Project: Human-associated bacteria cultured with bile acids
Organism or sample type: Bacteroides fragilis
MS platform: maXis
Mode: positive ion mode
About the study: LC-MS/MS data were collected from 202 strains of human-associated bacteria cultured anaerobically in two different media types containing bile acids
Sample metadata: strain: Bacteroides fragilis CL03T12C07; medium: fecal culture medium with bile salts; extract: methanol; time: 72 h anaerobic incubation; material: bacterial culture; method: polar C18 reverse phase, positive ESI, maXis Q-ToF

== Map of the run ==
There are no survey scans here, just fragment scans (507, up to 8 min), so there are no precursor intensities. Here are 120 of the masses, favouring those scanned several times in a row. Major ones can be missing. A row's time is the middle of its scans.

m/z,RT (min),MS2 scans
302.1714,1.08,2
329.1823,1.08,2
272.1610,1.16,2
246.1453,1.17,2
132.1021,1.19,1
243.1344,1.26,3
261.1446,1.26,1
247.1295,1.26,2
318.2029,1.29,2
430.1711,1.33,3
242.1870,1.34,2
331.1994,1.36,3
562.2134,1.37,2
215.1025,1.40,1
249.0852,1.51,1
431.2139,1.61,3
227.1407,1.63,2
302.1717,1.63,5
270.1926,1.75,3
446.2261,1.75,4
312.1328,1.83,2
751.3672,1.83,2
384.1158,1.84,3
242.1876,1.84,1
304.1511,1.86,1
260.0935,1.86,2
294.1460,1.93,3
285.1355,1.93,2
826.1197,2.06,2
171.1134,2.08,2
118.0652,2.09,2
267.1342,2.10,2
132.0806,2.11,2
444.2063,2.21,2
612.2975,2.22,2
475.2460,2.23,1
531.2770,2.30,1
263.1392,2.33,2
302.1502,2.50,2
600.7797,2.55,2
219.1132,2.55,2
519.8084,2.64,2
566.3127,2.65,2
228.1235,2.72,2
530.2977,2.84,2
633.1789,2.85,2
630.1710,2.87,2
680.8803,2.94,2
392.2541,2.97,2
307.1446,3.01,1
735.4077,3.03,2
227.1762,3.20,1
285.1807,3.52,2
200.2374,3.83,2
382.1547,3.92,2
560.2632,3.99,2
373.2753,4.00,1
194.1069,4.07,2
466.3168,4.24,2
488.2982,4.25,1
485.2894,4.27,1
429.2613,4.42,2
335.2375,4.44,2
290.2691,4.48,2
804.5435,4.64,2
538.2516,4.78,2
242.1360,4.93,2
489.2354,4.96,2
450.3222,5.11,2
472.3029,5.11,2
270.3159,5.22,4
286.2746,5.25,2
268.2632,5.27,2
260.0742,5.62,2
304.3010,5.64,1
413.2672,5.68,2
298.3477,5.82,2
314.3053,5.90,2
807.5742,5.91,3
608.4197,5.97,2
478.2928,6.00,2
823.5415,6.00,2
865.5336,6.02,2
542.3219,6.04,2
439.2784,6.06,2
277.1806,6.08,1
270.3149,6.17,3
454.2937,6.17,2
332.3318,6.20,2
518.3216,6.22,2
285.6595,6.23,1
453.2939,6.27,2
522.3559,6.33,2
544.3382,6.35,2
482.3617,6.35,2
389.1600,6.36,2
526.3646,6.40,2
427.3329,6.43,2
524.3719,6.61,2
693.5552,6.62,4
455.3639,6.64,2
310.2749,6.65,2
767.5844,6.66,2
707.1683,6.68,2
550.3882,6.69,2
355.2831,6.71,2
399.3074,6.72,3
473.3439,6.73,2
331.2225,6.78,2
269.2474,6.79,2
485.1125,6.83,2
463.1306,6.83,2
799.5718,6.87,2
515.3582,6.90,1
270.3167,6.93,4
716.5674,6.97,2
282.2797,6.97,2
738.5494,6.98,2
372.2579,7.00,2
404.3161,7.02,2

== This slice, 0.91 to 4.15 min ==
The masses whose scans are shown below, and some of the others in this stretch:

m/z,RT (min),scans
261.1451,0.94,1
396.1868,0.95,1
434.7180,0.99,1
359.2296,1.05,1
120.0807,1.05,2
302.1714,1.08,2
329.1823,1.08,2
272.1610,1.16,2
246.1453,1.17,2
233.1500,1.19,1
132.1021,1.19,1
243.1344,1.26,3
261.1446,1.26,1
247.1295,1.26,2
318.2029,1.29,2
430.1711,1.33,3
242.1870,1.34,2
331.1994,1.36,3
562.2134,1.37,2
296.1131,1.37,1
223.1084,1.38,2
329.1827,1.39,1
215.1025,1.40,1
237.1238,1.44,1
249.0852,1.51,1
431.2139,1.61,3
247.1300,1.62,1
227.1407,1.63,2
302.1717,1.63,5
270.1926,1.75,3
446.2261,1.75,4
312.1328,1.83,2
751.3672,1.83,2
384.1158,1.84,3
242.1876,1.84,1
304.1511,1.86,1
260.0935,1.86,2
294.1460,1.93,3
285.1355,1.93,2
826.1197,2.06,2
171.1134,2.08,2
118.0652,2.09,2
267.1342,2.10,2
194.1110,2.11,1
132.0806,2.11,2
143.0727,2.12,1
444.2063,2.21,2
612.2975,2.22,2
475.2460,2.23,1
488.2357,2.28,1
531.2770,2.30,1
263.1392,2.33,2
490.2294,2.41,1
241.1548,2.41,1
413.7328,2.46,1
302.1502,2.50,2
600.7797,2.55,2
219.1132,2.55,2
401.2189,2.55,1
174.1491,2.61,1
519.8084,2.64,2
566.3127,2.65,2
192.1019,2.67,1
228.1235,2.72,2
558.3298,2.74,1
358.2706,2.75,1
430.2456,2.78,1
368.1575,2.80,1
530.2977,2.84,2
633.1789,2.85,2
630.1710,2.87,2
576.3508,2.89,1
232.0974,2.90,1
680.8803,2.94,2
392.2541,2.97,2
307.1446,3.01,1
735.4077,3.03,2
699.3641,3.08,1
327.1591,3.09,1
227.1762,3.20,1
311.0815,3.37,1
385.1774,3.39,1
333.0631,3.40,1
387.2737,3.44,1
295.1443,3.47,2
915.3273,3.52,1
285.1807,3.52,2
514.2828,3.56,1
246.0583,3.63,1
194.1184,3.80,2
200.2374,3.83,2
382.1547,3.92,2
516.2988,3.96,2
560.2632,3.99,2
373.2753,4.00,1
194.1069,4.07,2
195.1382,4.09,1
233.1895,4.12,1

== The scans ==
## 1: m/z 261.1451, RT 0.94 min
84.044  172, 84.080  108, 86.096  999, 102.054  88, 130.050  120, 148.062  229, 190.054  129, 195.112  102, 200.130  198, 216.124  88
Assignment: Tentatively Leu-Glu, CC(C)CC(N)C(=O)NC(CCC(=O)O)C(=O)O or a related isomer (C11H20N2O5, [M+H]+). Likely class: Carboxylic acids and derivatives.
Assigned peaks:
  m/z 84.044 C4H6NO+ loss of C7H15NO4
  m/z 86.096 C5H12N+ loss of C6H9NO5
  m/z 130.050 C5H8NO3+ loss of C6H13NO2
  m/z 195.112 C10H15N2O2+
Chance of each structure for C11H20N2O5 [M+H]+:
  Isoleucylglutamate, CCC(C)C(N)C(=O)NC(CCC(=O)O)C(=O)O, p=4%
  Leu-Glu, CC(C)CC(N)C(=O)NC(CCC(=O)O)C(=O)O, p=4%
  Glu-Leu, CC(C)CC(NC(=O)C(N)CCC(=O)O)C(=O)O, p=4%
  other, p=88%

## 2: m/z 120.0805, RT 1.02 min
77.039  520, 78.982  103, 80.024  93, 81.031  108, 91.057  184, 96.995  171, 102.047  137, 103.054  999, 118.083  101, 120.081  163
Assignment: Ion formula C8H10N+; adduct and structure open. This scan alone may not settle the call.
Assigned peaks:
  m/z 77.039 C6H5+ loss of C2H5N
  m/z 102.047 C8H6+•
  m/z 103.054 C8H7+ loss of NH3
  m/z 120.081 C8H10N+ (precursor)

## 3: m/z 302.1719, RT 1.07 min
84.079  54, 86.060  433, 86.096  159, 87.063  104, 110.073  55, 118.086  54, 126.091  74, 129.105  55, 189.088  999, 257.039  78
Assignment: Ion formula C13H24N3O5+; adduct and structure open. This scan alone may not settle the call.

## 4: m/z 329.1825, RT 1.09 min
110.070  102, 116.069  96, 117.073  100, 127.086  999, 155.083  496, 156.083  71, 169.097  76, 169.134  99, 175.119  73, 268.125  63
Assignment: Likely formula C14H24N4O5 ([M+H]+, ion C14H25N4O5+).
Assigned peaks:
  m/z 127.086 C6H11N2O+
  m/z 169.097 C8H13N2O2+ loss of C6H12N2O3
  m/z 169.134 C9H17N2O+ loss of C5H8N2O4
  m/z 175.119 C6H15N4O2+ loss of C8H10O3
Chance of each structure for C14H24N4O5 [M+H]+:
  Asn-Val-Pro, CC(C)C(NC(=O)C(N)CC(N)=O)C(=O)N1CCCC1C(=O)O, p=8%
  CC=C(NC(=O)C(NC(=O)C(N)CC(N)=O)C(C)C)C(=O)OC (in silico), p=6%
  other, p=86%

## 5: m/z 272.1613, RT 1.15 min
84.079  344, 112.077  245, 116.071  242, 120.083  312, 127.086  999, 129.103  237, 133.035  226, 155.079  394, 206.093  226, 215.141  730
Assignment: Ion formula C12H22N3O4+; adduct and structure open. This scan alone may not settle the call. Some main peaks are unassigned, so the spectrum may be mixed.

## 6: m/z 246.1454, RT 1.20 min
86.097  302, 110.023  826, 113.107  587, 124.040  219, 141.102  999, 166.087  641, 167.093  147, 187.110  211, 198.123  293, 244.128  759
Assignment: Tentatively Asn-Leu, CC(C)CC(NC(=O)C(N)CC(N)=O)C(=O)O or a related isomer (C10H19N3O4, [M+H]+).
Assigned peaks:
  m/z 86.097 C5H12N+ loss of C5H8N2O4
  m/z 110.023 C5H4NO2+
  m/z 113.107 C6H13N2+ loss of C4H7NO4
  m/z 141.102 C7H13N2O+ loss of C3H7NO3
  m/z 166.087 C9H12NO2+
  m/z 167.093 C9H13NO2+•
  m/z 198.123 C9H16N3O2+ loss of CH4O2
Chance of each structure for C10H19N3O4 [M+H]+:
  Asn-Leu, CC(C)CC(NC(=O)C(N)CC(N)=O)C(=O)O, p=41%
  Asparaginyl-Isoleucine, CCC(C)C(NC(=O)C(N)CC(N)=O)C(=O)O, p=3%
  other, p=56%

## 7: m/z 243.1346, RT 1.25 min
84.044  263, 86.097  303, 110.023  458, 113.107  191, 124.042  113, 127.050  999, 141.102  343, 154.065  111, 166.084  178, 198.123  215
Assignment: Ion formula probably C11H19N2O4+.
Assigned peaks:
  m/z 84.044 C4H6NO+ loss of C7H13NO3
  m/z 86.097 C5H12N+ loss of C6H7NO4
  m/z 110.023 C5H4NO2+ loss of C6H15NO2
  m/z 113.107 C6H13N2+ loss of C5H6O4
  m/z 127.050 C5H7N2O2+ loss of C6H12O2
  m/z 141.102 C7H13N2O+ loss of C4H6O3
  m/z 154.065 C11H8N+

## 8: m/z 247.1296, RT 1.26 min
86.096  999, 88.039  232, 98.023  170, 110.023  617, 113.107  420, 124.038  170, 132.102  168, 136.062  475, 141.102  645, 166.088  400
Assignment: Tentatively aspartylleucine, CC(C)CC(NC(=O)C(N)CC(=O)O)C(=O)O or a related isomer (C10H18N2O5, [M+H]+). Likely class: Carboxylic acids and derivatives.
Assigned peaks:
  m/z 86.096 C5H12N+ loss of C5H7NO5
  m/z 88.039 C3H6NO2+ loss of C7H13NO3
  m/z 98.023 C4H4NO2+ loss of C6H15NO3
  m/z 110.023 C5H4NO2+
  m/z 113.107 C6H13N2+ loss of C4H6O5
  m/z 124.038 C6H6NO2+
  m/z 132.102 C6H14NO2+ loss of C4H5NO3
  m/z 136.062 C7H8N2O+•
  m/z 141.102 C7H13N2O+ loss of C3H6O4

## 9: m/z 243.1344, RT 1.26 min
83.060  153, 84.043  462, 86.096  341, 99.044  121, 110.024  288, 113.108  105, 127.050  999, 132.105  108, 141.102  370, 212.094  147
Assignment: Ion formula probably C11H19N2O4+.
Assigned peaks:
  m/z 83.060 C4H7N2+ loss of C7H12O4
  m/z 86.096 C5H12N+ loss of C6H7NO4
  m/z 99.044 C5H7O2+ loss of C6H12N2O2
  m/z 110.024 C5H4NO2+ loss of C6H15NO2
  m/z 113.108 C6H13N2+ loss of C5H6O4
  m/z 127.050 C5H7N2O2+ loss of C6H12O2
  m/z 141.102 C7H13N2O+ loss of C4H6O3

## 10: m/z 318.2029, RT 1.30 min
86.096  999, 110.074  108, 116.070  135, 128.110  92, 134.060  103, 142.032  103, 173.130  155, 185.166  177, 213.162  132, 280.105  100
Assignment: Likely formula C14H27N3O5 ([M+H]+, ion C14H28N3O5+). This scan alone may not settle the call.
Assigned peaks:
  m/z 86.096 C5H12N+
  m/z 116.070 C5H10NO2+
  m/z 134.060 C8H8NO+
Chance of each structure for C14H27N3O5 [M+H]+:
  Val-Leu-Ser, CC(C)CC(NC(=O)C(N)C(C)C)C(=O)NC(CO)C(=O)O, p=12%
  Leu-Ser-Val, CC(C)CC(N)C(=O)NC(CO)C(=O)NC(C(=O)O)C(C)C, p=10%
  Ser-Leu-Val, CC(C)CC(NC(=O)C(N)CO)C(=O)NC(C(=O)O)C(C)C, p=6%
  Ser-Ile-Val, CCC(C)C(NC(=O)C(N)CO)C(=O)NC(C(=O)O)C(C)C, p=5%
  Leu-Val-Ser, CC(C)CC(N)C(=O)NC(C(=O)NC(CO)C(=O)O)C(C)C, p=5%
  other, p=62%

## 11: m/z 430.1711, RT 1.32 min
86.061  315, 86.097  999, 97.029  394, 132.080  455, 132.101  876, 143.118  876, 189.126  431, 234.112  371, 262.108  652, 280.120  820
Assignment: Ion formula C19H28NO10+; adduct and structure open. This scan alone may not settle the call.

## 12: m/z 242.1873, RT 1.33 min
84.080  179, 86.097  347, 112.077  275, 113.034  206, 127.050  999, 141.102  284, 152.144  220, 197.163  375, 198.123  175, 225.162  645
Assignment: Ion formula probably C12H24N3O2+. This scan alone may not settle the call.
Assigned peaks:
  m/z 84.080 C5H10N+ loss of C7H14N2O2
  m/z 86.097 C5H12N+ loss of C7H12N2O2
  m/z 113.034 C4H5N2O2+ loss of C8H19N
  m/z 127.050 C5H7N2O2+ loss of C7H17N
  m/z 141.102 C7H13N2O+ loss of C5H11NO
  m/z 152.144 C10H18N+ loss of C2H6N2O2
  m/z 198.123 C9H16N3O2+ loss of C3H8
Chance of each structure:
  H-Lys-Leu-OH, CC(C)CC(NC(=O)C(N)CCCCN)C(=O)O as [M+H-H2O]+, p=28%
  3-(4-aminobutyl)-6-(2-methylpropyl)piperazine-2,5-dione, CC(C)CC1NC(=O)C(CCCCN)NC1=O as [M+H]+, p=5%
  other, p=67%

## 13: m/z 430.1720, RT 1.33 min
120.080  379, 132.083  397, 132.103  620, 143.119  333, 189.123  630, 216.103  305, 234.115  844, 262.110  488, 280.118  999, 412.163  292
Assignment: Ion formula C19H28NO10+; adduct and structure open. This scan alone may not settle the call.

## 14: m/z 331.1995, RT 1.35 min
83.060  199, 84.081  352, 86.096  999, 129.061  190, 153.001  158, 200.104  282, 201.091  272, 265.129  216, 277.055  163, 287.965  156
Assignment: Ion formula probably C14H27N4O5+. This scan alone may not settle the call.

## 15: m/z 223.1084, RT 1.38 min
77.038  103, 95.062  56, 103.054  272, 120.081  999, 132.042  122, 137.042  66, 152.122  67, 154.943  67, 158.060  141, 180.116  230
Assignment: Likely formula C11H14N2O3 ([M+H]+, ion C11H15N2O3+).
Assigned peaks:
  m/z 77.038 C6H5+ loss of C5H10N2O3
  m/z 103.054 C8H7+ loss of C3H8N2O3
  m/z 120.081 C8H10N+ loss of C3H5NO3
  m/z 158.060 C10H8NO+

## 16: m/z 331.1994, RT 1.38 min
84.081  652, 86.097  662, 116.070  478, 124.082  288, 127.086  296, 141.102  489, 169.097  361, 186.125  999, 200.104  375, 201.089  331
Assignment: Likely formula C14H26N4O5 ([M+H]+, ion C14H27N4O5+). This scan alone may not settle the call.
Assigned peaks:
  m/z 84.081 C5H10N+
  m/z 86.097 C5H12N+
  m/z 116.070 C5H10NO2+
  m/z 127.086 C6H11N2O+
  m/z 141.102 C7H13N2O+ loss of C7H14N2O4
  m/z 169.097 C8H13N2O2+ loss of C6H14N2O3
  m/z 201.089 C11H11N3O+•

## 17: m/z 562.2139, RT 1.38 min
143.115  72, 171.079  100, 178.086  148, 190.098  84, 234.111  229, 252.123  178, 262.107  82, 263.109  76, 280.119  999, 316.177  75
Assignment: Ion formula probably C24H36NO14+. This scan alone may not settle the call.

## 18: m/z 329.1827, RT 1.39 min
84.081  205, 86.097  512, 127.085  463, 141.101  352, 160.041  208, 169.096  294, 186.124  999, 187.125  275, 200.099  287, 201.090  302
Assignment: Likely formula C14H24N4O5 ([M+H]+, ion C14H25N4O5+). This scan alone may not settle the call.
Assigned peaks:
  m/z 84.081 C5H10N+
  m/z 86.097 C5H12N+
  m/z 169.096 C8H13N2O2+ loss of C6H12N2O3
  m/z 186.124 C8H16N3O2+ loss of C6H9NO3
  m/z 201.090 C11H11N3O+•
Chance of each structure for C14H24N4O5 [M+H]+:
  Asn-Val-Pro, CC(C)C(NC(=O)C(N)CC(N)=O)C(=O)N1CCCC1C(=O)O, p=38%
  other, p=62%

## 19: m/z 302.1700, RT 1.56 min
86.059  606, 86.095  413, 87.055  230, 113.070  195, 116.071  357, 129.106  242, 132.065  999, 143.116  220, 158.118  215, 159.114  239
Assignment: Ion formula probably C13H24N3O5+. This scan alone may not settle the call.
Assigned peaks:
  m/z 86.059 C4H8NO+
  m/z 87.055 C3H7N2O+
  m/z 113.070 C5H9N2O+ loss of C8H15NO4
  m/z 116.071 C5H10NO2+ loss of C8H14N2O3
  m/z 132.065 C5H10NO3+ loss of C8H14N2O2
  m/z 158.118 C8H16NO2+ loss of C5H8N2O3
Chance of each structure for C13H23N3O5 [M+H]+:
  CC(C)CC(NC(=O)CN)C(=O)N1CC(O)CC1C(=O)O, p=13%
  other, p=87%

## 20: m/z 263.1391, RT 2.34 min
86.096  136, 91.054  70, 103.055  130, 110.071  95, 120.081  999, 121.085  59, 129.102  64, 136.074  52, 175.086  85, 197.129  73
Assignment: Likely formula C14H18N2O3 ([M+H]+, ion C14H19N2O3+). Likely class: Carboxylic acids and derivatives.
Assigned peaks:
  m/z 86.096 C5H12N+ loss of C9H7NO3
  m/z 91.054 C7H7+ loss of C7H12N2O3
  m/z 103.055 C8H7+ loss of C6H12N2O3
  m/z 120.081 C8H10N+ loss of C6H9NO3
  m/z 129.102 C6H13N2O+ loss of C8H6O2
  m/z 175.086 C10H11N2O+ loss of C4H8O2
  m/z 197.129 C10H17N2O2+ loss of C4H2O

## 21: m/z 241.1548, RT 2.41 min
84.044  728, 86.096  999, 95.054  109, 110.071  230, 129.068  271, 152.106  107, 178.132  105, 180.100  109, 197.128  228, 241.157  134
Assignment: Ion formula C12H21N2O3+; adduct and structure open.
Assigned peaks:
  m/z 84.044 C4H6NO+ loss of C8H15NO2
  m/z 86.096 C5H12N+ loss of C7H9NO3
  m/z 152.106 C9H14NO+ loss of C3H7NO2
  m/z 197.128 C10H17N2O2+ loss of C2H4O

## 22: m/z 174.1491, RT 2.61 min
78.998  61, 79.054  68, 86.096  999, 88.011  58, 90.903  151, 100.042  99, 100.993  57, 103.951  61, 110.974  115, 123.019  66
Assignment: Likely formula C9H19NO2 ([M+H]+, ion C9H20NO2+).
Assigned peaks:
  m/z 79.054 C6H7+
  m/z 86.096 C5H12N+ loss of C4H8O2

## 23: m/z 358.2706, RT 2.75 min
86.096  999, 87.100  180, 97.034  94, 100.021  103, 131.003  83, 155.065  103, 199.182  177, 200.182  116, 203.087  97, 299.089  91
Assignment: Ion formula C18H36N3O4+; adduct and structure open.
Assigned peaks:
  m/z 86.096 C5H12N+

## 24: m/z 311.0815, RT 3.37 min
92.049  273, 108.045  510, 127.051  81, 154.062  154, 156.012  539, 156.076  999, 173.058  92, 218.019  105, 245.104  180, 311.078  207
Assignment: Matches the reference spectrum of Sulfadimethoxine. Formula C12H14N4O4S, ion [M+H]+, structure COc1nc(NS(=O)(=O)c2ccc(N)cc2)cc(OC)n1. Alternative with the same formula: Sulfadoxine (COc1ncnc(NS(=O)(=O)c2ccc(N)cc2)c1OC).
Assigned peaks:
  m/z 92.049 C6H6N+
  m/z 108.045 C6H6NO+
  m/z 154.062 C6H8N3O2+ loss of C6H7NO2S
  m/z 156.012 C6H6NO2S+ loss of C6H9N3O2
  m/z 156.076 C6H10N3O2+ loss of C6H5NO2S
  m/z 245.104 C12H13N4O2+ loss of H2O2S
  m/z 311.078 C12H15N4O4S+ (precursor)

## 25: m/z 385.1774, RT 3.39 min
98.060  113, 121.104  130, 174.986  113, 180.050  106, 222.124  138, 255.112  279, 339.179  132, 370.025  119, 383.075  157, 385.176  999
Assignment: Ion formula probably C21H25N2O5+. This scan alone may not settle the call.

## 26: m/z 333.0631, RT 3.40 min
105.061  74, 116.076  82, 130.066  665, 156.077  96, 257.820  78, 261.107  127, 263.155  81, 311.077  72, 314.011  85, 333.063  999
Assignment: Comes out with scan 24, and together they fit one molecule, C12H14N4O4S, as [M+H]+ there and [M+Na]+ here. Tentatively Sulfadimethoxine, COc1cc(NS(=O)(=O)c2ccc(N)cc2)nc(OC)n1 (C12H14N4O4S, [M+Na]+). This ion alone may not settle the call.
Assigned peaks:
  m/z 130.066 C9H8N+
  m/z 156.077 C6H10N3O2+ loss of C6H4NNaO2S
  m/z 333.063 C12H14N4NaO4S+ (precursor)

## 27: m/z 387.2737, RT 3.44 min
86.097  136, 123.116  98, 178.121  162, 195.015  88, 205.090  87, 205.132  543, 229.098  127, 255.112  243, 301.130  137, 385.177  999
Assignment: Ion formula probably C20H36N4NaO2+. This scan alone may not settle the call. Some main peaks are unassigned, so the spectrum may be mixed.

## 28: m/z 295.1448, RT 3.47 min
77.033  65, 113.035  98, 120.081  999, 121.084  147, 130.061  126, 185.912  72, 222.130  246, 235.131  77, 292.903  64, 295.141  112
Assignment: Ion formula probably C18H19N2O2+.
Assigned peaks:
  m/z 113.035 C4H5N2O2+ loss of C14H14
  m/z 120.081 C8H10N+ loss of C10H9NO2
  m/z 295.141 C18H19N2O2+ (precursor)

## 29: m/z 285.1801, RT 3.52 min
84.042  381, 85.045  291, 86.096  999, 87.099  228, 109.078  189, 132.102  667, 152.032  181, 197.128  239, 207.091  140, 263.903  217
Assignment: Ion formula probably C14H25N2O4+. This scan alone may not settle the call. Some main peaks are unassigned, so the spectrum may be mixed.

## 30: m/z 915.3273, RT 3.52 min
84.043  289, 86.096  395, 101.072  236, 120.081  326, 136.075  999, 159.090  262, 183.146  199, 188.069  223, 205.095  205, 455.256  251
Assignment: Fragments with one fitting formula: 120.081 C8H10N+, 86.096 C5H12N+. No confident formula. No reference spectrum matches.

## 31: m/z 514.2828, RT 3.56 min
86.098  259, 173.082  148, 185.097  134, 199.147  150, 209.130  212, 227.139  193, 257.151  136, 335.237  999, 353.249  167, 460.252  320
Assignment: Tentatively 7-oxo-taurodeoxycholate, CC(CCC(=O)NCCS(=O)(=O)O)C1CCC2C3C(=O)CC4CC(O)CCC4(C)C3CC(O)C12C (C26H43NO7S, [M+H]+). Likely class: Steroids and steroid derivatives. This scan alone may not settle the call.
Assigned peaks:
  m/z 335.237 C24H31O+
  m/z 460.252 C26H38NO4S+ loss of 3 H2O
Chance of each structure for C26H43NO7S [M+H]+:
  7-oxo-taurodeoxycholate, CC(CCC(=O)NCCS(=O)(=O)O)C1CCC2C3C(=O)CC4CC(O)CCC4(C)C3CC(O)C12C, p=55%
  other, p=45%

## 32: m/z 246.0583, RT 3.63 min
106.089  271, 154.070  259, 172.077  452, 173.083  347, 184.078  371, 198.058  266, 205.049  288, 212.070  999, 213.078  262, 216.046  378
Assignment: Ion formula probably C13H12NO2S+.

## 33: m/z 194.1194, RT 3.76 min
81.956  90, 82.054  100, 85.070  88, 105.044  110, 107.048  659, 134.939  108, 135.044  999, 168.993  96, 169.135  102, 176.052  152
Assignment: No confident formula. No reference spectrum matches.

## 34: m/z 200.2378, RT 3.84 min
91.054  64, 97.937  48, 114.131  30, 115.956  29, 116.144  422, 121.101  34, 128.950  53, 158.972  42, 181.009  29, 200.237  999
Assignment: Ion formula probably C13H30N+. Likely class: Organonitrogen compounds.
Assigned peaks:
  m/z 116.144 C7H18N+ loss of C6H12
  m/z 200.237 C13H30N+ (precursor)

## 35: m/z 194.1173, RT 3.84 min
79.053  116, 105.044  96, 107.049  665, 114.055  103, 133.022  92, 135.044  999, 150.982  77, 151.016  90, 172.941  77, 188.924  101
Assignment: Ion formula C11H16NO2+; adduct and structure open. This scan alone may not settle the call.
Assigned peaks:
  m/z 107.049 C7H7O+ loss of C4H9NO
  m/z 114.055 C5H8NO2+ loss of C6H8
  m/z 135.044 C8H7O2+ loss of C3H9N

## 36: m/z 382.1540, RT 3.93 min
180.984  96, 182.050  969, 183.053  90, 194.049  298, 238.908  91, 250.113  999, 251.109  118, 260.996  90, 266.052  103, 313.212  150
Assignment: Ion formula probably C16H24N5O4S+.
Assigned peaks:
  m/z 182.050 C6H8N5S+
  m/z 194.049 C7H8N5S+ loss of C9H16O4
  m/z 250.113 C13H18N2OS+•
  m/z 266.052 C15H10N2OS+•
Chance of each structure for C16H23N5O4S [M+H]+:
  CSc1nc(NCC=C(C)C)c2ncn(C3OC(CO)C(O)C3O)c2n1, p=46%
  other, p=54%

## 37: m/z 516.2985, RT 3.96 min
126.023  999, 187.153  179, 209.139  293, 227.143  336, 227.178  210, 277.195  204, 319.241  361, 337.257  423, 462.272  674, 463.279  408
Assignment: Ion formula C26H46NO7S+; adduct and structure open.

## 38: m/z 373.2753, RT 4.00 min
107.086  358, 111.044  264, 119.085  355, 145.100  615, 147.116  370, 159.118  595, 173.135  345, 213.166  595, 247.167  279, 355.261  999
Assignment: Ion formula C24H37O3+; adduct and structure open.

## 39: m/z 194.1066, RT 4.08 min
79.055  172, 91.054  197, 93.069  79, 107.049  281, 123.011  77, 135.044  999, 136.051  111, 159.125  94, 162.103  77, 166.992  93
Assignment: No confident formula. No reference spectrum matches.

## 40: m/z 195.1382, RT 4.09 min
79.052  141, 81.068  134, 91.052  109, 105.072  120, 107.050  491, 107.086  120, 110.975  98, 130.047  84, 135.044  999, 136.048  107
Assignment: Ion formula probably C12H19O2+. Some main peaks are unassigned, so the spectrum may be mixed.

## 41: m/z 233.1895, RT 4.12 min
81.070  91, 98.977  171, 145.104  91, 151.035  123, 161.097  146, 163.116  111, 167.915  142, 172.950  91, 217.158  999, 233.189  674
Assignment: Likely formula C16H24O ([M+H]+, ion C16H25O+). This scan alone may not settle the call.
Assigned peaks:
  m/z 81.070 C6H9+ loss of C10H16O
  m/z 161.097 C11H13O+ loss of C5H12
  m/z 217.158 C15H21O+ loss of CH4
  m/z 233.189 C16H25O+ (precursor)

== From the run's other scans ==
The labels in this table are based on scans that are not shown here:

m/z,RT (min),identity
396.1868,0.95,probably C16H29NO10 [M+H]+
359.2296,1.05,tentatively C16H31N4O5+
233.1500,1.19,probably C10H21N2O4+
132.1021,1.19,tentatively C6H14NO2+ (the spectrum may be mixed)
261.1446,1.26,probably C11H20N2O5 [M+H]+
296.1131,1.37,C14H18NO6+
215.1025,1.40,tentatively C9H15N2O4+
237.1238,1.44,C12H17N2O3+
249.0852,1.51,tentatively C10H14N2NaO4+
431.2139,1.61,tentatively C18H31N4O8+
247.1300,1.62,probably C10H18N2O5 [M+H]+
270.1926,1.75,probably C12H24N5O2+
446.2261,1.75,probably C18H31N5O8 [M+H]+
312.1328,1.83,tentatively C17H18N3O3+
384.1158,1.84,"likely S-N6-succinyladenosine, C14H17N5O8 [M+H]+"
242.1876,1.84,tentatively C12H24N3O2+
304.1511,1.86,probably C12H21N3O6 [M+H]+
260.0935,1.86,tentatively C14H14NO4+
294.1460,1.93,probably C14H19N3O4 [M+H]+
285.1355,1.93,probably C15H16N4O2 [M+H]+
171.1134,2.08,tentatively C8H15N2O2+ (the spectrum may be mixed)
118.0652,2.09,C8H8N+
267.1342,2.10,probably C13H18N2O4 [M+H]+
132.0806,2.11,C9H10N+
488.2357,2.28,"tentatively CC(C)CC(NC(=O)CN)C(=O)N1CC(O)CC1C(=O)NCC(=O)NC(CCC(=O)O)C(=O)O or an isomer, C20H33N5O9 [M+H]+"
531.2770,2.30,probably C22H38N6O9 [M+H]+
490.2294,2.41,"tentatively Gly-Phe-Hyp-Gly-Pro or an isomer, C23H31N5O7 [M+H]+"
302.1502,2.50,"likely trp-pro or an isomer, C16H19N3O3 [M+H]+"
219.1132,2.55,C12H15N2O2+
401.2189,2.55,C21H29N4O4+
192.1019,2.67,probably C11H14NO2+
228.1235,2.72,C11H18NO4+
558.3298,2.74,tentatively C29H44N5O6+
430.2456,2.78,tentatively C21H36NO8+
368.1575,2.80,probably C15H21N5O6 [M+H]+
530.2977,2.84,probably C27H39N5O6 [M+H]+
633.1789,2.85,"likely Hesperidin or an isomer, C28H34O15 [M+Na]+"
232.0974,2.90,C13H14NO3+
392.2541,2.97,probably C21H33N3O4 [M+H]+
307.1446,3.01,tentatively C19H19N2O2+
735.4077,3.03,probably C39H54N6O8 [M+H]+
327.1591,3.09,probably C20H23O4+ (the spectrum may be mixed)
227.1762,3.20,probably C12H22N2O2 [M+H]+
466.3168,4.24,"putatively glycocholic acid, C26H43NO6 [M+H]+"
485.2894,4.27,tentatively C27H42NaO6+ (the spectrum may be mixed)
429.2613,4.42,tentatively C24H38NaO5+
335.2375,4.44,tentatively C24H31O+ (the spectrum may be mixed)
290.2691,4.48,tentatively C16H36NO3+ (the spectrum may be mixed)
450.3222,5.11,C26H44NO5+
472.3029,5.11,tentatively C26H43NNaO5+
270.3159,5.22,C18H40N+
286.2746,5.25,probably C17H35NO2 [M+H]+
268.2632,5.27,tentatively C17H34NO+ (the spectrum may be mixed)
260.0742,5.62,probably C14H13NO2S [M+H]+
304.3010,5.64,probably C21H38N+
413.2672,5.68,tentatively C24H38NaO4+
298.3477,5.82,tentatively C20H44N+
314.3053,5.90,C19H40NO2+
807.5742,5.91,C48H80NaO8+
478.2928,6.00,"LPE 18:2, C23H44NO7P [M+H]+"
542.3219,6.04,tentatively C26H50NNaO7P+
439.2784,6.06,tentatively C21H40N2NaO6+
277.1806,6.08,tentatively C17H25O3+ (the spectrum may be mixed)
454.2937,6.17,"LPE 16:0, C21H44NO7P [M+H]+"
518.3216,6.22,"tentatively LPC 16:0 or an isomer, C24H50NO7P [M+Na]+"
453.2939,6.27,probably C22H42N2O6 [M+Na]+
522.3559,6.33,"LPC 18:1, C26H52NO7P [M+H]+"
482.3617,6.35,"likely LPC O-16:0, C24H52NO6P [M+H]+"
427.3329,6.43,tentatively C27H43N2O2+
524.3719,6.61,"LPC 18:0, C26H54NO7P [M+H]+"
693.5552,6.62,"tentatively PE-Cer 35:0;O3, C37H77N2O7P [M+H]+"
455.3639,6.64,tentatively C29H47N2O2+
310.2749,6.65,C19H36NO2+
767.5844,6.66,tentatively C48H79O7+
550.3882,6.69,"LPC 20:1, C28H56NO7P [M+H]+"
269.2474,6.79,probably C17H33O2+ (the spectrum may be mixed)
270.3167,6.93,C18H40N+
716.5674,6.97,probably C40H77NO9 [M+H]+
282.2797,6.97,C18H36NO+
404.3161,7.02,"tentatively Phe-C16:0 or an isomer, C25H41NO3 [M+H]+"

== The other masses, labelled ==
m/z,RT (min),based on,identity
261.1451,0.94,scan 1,"tentatively Leu-Glu or an isomer, C11H20N2O5 [M+H]+"
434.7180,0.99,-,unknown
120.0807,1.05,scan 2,probably C8H10N+
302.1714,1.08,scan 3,probably C13H24N3O5+
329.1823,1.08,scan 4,probably C14H24N4O5 [M+H]+
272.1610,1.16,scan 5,probably C12H22N3O4+ (the spectrum may be mixed)
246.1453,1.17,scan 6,"tentatively Asn-Leu or an isomer, C10H19N3O4 [M+H]+"
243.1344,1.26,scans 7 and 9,tentatively C11H19N2O4+
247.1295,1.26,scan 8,"tentatively aspartylleucine or an isomer, C10H18N2O5 [M+H]+"
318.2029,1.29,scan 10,probably C14H27N3O5 [M+H]+
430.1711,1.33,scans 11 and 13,probably C19H28NO10+
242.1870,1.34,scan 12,tentatively C12H24N3O2+
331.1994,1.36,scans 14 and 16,probably C14H26N4O5 [M+H]+
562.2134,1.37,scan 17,tentatively C24H36NO14+
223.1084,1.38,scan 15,probably C11H14N2O3 [M+H]+
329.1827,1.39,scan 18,probably C14H24N4O5 [M+H]+
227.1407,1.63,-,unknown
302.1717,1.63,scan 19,tentatively C13H24N3O5+
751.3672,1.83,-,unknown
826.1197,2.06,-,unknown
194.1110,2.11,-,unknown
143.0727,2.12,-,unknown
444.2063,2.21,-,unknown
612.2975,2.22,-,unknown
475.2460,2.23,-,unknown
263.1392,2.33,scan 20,probably C14H18N2O3 [M+H]+
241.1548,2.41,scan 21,C12H21N2O3+
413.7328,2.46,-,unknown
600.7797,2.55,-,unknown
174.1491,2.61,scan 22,probably C9H19NO2 [M+H]+
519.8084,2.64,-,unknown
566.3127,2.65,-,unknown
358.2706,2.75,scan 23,C18H36N3O4+
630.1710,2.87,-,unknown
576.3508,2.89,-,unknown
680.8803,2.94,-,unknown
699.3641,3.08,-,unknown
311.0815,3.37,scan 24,"putatively Sulfadimethoxine or an isomer, C12H14N4O4S [M+H]+, often an added standard"
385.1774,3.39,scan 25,tentatively C21H25N2O5+
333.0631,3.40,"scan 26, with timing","probably [M+Na]+ of the molecule that gives 311.0815 (putatively Sulfadimethoxine or an isomer), often an added standard"
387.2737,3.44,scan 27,tentatively C20H36N4NaO2+ (the spectrum may be mixed)
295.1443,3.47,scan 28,tentatively C18H19N2O2+
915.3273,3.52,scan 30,unknown
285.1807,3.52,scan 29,tentatively C14H25N2O4+ (the spectrum may be mixed)
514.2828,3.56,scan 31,"tentatively 7-oxo-taurodeoxycholate, C26H43NO7S [M+H]+"
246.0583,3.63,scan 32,tentatively C13H12NO2S+
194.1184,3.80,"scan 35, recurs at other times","probably C11H16NO2+ (perhaps background, or a peak's tail)"
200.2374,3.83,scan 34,tentatively C13H30N+
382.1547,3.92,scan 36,tentatively C16H24N5O4S+
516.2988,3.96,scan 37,probably C26H46NO7S+
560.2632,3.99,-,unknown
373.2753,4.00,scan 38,probably C24H37O3+
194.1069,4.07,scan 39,unknown
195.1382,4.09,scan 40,tentatively C12H19O2+ (the spectrum may be mixed)
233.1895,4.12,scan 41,probably C16H24O [M+H]+
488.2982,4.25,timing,probably [M+Na]+ of the molecule that gives 466.3168 (putatively glycocholic acid)
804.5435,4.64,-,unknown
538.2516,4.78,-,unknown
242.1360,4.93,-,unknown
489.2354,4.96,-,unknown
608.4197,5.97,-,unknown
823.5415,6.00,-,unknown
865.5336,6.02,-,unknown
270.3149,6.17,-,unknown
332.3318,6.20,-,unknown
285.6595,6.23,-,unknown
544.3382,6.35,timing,probably [M+Na]+ of the molecule that gives 522.3559 (LPC 18:1)
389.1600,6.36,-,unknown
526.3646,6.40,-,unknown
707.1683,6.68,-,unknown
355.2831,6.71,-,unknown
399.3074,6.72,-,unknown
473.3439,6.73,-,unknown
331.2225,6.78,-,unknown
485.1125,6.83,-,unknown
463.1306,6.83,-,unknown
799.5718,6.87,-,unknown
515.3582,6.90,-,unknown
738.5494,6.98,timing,probably [M+Na]+ of the molecule that gives 716.5674 (C40H77NO9)
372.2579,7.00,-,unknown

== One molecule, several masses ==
- At 3.37 min, 2 masses probably come from one molecule, putatively Sulfadimethoxine or an isomer (C12H14N4O4S), often an added standard: 311.0815 [M+H]+ and 333.0631 [M+Na]+.
- At 4.24 min, 2 masses probably come from one molecule, putatively glycocholic acid (C26H43NO6): 466.3168 [M+H]+ and 488.2982 [M+Na]+.
- At 6.33 min, 2 masses probably come from one molecule, LPC 18:1 (C26H52NO7P): 522.3559 [M+H]+ and 544.3382 [M+Na]+.
- At 6.97 min, 2 masses probably come from one molecule, C40H77NO9: 716.5674 [M+H]+ and 738.5494 [M+Na]+.